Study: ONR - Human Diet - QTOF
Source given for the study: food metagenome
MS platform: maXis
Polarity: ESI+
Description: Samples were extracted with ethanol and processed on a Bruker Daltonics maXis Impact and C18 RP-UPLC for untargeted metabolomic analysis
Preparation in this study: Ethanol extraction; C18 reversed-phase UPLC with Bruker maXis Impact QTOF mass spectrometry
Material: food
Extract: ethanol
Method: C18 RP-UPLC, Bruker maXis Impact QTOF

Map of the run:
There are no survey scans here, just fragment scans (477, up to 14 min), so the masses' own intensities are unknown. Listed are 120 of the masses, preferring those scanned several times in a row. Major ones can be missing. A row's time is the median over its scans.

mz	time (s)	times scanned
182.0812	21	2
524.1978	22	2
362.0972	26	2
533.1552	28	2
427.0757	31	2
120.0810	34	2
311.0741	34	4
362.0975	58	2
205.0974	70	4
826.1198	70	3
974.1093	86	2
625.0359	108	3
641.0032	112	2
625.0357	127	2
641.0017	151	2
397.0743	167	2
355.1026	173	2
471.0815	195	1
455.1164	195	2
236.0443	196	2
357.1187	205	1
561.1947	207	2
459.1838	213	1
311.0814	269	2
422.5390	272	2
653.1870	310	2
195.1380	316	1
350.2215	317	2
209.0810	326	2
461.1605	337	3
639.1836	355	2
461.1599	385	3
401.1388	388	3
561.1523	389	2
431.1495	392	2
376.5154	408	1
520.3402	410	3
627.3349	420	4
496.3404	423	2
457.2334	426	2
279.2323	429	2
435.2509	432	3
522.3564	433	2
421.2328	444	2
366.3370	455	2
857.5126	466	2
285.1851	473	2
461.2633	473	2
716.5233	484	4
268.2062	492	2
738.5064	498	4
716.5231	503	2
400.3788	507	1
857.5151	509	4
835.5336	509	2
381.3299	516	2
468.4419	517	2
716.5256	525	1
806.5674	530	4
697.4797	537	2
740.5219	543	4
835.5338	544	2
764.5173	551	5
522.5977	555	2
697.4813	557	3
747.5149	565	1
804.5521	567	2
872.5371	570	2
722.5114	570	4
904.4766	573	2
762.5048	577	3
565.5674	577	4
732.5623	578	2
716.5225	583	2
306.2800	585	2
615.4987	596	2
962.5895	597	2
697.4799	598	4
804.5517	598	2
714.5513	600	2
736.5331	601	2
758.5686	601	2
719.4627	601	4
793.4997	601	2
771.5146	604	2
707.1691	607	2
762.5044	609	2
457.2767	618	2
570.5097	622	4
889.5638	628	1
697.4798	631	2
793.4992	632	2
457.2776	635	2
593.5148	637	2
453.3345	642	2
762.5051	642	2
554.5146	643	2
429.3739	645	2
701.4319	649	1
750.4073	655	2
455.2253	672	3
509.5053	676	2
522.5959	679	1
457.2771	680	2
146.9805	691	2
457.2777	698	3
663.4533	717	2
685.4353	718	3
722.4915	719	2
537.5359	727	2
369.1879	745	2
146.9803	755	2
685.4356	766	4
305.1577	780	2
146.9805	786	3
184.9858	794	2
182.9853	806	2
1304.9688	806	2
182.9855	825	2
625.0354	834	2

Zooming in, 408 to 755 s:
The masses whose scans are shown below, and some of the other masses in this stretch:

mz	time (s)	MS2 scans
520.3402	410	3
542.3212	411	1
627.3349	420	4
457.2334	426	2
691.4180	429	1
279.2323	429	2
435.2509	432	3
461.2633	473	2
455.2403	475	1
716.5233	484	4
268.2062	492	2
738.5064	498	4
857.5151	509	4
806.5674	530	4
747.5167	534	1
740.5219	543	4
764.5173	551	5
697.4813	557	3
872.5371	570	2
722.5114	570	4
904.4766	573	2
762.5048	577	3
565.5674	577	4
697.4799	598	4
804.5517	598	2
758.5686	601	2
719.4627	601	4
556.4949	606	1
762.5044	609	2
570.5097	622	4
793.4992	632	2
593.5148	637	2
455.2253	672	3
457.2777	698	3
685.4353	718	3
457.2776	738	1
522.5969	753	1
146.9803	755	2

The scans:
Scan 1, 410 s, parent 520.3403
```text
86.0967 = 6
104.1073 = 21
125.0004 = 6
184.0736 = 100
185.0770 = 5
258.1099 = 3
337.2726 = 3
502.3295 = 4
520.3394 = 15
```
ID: Assigned product ions: 184.0736 C5H15NO4P+, 125.0004 C2H6O4P+, 104.1073 C5H14NO+, 86.0967 C5H12N+. Lipid: LPC 18:2 (C26H50NO7P, [M+H]+). Double-bond position and branching are not determined.

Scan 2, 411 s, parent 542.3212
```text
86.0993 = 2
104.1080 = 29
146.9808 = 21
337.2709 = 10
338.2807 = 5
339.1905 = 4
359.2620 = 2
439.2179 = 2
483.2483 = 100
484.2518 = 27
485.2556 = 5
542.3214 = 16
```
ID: Elutes with scan 1, and together they fit one molecule, C26H50NO7P, as [M+H]+ there and [M+Na]+ here. That would make the ion C26H50NNaO7P+.

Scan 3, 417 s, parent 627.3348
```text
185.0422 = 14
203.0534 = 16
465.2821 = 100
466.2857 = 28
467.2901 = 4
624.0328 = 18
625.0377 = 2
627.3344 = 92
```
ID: Precursor loses C6H10O5 to 465.2821. Fragments: 465.2821 C24H42NaO7+, 203.0534 C6H12NaO6+, 185.0422 C6H10NaO5+. Likely formula C30H52O12 ([M+Na]+, ion C30H52NaO12+). (p = 0.81).
Chance of each structure for C30H52O12 [M+Na]+: 17% CCCCCC=CCC=CCCCCCCCC(=O)OCC1(OC2OC(CO)C(O)C(O)C2O)OC(CO)C(O)C1O | 9% CCCCCC=CCC=CCCCCCCCC(=O)OC1C(O)C(CO)OC1(CO)OC1OC(CO)C(O)C(O)C1O | 9% CCCCCC=CCC=CCCCCCCCC(=O)OCC1OC(OC2(CO)OC(CO)C(O)C2O)C(O)C(O)C1O | 4% CCCCCC=CCC=CCCCCCCCC(=O)C1(O)C(O)C(CO)OC(OC2(CO)OC(CO)C(O)C2O)C1O | 61% none of these

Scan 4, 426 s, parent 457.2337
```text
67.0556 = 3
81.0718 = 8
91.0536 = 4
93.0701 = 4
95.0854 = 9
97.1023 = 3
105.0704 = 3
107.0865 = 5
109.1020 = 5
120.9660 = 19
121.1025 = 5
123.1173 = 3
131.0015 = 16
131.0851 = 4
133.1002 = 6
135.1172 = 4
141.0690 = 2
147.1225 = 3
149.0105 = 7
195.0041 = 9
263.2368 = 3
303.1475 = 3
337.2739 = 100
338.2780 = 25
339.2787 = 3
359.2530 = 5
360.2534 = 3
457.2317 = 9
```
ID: Best ion formula, uncertain: C21H39NaO7P+. A better scan would help confirm this.

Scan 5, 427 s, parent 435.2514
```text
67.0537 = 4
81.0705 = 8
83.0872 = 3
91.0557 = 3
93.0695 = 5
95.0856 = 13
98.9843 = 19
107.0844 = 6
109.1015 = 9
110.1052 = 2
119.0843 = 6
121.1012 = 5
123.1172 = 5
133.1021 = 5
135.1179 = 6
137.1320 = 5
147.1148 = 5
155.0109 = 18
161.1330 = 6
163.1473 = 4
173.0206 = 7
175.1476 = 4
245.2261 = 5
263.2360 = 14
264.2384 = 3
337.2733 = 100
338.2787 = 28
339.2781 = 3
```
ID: Fragments: 337.2733 C21H37O3+, 155.0109 C3H8O5P+, 98.9843 H4O4P+. A weak lead: LPA 18:2, C21H39O7P, [M+H]+. (p = 0.57)

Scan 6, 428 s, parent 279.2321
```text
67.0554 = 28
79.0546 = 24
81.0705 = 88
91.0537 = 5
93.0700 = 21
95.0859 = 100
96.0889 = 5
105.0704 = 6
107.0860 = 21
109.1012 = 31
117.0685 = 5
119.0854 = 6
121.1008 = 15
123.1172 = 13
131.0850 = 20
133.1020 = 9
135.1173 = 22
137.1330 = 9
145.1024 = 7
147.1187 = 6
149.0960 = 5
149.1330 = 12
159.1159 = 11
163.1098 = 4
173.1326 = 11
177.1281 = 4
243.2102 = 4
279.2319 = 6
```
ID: Probably FA 18:3, C18H30O2, as [M+H]+. (p = 0.82)

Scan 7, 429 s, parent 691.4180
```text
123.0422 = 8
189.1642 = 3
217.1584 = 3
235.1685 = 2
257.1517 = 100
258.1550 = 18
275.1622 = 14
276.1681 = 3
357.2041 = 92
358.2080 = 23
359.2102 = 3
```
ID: Best ion formula, uncertain: C40H60NaO8+. (p = 0.82) Likely class: Prenol lipids.

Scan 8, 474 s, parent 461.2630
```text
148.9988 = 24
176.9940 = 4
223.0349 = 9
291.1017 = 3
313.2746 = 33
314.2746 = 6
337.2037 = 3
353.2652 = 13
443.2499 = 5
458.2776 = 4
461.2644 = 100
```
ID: [M+Na]+ of C21H43O7P; a weak lead is CCCCCCCCCCCCCCCC(=O)OCC(O)COP(=O)(O)OCC or something close to it.

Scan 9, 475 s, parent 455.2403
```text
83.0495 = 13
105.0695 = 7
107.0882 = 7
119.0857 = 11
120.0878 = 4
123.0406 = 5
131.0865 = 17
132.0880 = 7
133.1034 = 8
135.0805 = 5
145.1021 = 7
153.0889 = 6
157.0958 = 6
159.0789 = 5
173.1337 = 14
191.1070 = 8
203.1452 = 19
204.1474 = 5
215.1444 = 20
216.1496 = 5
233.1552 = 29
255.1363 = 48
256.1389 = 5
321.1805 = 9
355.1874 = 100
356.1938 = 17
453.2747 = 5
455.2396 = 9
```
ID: Small ions: 135.0805 C9H11O+, 119.0857 C9H11+, 105.0695 C8H9+, 83.0495 C5H7O+. No formula scored well. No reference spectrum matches.

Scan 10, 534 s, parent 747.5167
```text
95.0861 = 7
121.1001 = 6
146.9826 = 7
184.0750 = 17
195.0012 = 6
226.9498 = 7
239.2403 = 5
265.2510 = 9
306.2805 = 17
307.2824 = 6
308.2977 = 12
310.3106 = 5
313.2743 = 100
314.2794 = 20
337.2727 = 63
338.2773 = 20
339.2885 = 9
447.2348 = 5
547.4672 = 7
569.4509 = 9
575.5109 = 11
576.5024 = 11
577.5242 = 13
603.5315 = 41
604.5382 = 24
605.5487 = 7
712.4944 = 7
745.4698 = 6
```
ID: Ion formula C40H76O10P+; adduct and structure open. A better scan would help confirm this.

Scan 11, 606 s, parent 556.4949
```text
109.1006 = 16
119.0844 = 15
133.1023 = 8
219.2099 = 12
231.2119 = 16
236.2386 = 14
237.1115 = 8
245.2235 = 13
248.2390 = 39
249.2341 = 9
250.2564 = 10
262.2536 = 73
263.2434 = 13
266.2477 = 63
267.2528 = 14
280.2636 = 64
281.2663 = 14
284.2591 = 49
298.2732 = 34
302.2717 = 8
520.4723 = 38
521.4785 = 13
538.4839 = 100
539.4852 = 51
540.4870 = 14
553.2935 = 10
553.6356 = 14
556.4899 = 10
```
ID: Precursor loses H2O to 538.4839. Fragment formulas: 538.4839 C33H64NO4+, 520.4723 C33H62NO3+, 284.2591 C17H34NO2+, 280.2636 C18H34NO+, 266.2477 C17H32NO+, 262.2536 C18H32N+. Likely formula C33H65NO5 ([M+H]+, ion C33H66NO5+). (p = 0.83)

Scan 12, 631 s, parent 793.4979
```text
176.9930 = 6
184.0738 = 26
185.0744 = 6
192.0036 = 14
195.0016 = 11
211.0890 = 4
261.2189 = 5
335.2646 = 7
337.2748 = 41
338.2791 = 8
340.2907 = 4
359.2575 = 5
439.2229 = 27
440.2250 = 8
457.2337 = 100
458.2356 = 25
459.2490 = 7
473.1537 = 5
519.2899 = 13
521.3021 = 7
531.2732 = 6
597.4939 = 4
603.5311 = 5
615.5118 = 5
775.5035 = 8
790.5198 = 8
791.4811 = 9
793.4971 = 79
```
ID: Peaks explained: 459.2490 C21H41NaO7P+, 457.2337 C21H39NaO7P+, 439.2229 C21H37NaO6P+, 337.2748 C21H37O3+. Best ion formula, uncertain: C42H75NaO10P+.

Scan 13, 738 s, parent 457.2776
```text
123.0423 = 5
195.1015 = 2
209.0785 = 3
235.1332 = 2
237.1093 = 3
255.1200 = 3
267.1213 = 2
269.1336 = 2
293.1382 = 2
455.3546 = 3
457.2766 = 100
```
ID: Best ion formula, uncertain: C22H42NaO8+. (p = 0.62)

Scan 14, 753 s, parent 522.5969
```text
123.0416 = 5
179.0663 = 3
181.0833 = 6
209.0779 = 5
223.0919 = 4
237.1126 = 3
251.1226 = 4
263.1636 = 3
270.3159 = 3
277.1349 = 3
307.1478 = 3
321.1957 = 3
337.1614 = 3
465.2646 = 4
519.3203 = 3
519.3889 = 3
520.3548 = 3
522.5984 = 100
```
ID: Best ion formula, uncertain: C36H76N+. A better scan would help confirm this.

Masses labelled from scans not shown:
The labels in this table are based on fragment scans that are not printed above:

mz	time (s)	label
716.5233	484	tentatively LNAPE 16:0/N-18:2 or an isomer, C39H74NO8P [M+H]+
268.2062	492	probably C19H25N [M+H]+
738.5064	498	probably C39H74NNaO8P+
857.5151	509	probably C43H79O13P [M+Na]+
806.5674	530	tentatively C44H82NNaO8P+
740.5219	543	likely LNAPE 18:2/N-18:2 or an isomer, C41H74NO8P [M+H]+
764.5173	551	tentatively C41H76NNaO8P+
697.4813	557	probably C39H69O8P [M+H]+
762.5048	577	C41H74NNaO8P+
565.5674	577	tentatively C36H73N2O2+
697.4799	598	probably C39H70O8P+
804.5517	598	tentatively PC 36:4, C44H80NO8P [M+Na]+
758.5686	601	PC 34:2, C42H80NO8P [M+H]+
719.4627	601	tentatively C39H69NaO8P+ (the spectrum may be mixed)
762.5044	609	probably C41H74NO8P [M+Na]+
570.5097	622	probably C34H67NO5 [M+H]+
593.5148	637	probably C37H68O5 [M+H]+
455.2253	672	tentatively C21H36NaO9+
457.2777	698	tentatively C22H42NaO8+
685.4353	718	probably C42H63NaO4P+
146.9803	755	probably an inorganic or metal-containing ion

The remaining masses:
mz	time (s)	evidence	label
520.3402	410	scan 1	LPC 18:2, C26H50NO7P [M+H]+
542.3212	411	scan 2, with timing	probably [M+Na]+ of the molecule that gives 520.3402 (LPC 18:2)
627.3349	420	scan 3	probably C30H52O12 [M+Na]+
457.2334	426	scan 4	tentatively C21H39NaO7P+
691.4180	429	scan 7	tentatively C40H60NaO8+
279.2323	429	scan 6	likely FA 18:3, C18H30O2 [M+H]+
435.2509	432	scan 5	tentatively LPA 18:2, C21H39O7P [M+H]+
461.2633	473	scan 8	tentatively CCCCCCCCCCCCCCCC(=O)OCC(O)COP(=O)(O)OCC or an isomer, C21H43O7P [M+Na]+
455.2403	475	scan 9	unlabelled
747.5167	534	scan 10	probably C40H76O10P+
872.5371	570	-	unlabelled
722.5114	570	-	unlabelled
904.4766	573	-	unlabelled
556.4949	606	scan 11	probably C33H65NO5 [M+H]+
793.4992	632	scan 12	tentatively C42H75NaO10P+
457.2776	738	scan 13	tentatively C22H42NaO8+
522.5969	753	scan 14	tentatively C36H76N+

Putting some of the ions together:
- At 410 s, 2 masses probably come from one molecule, LPC 18:2 (C26H50NO7P): 520.3402 [M+H]+ and 542.3212 [M+Na]+.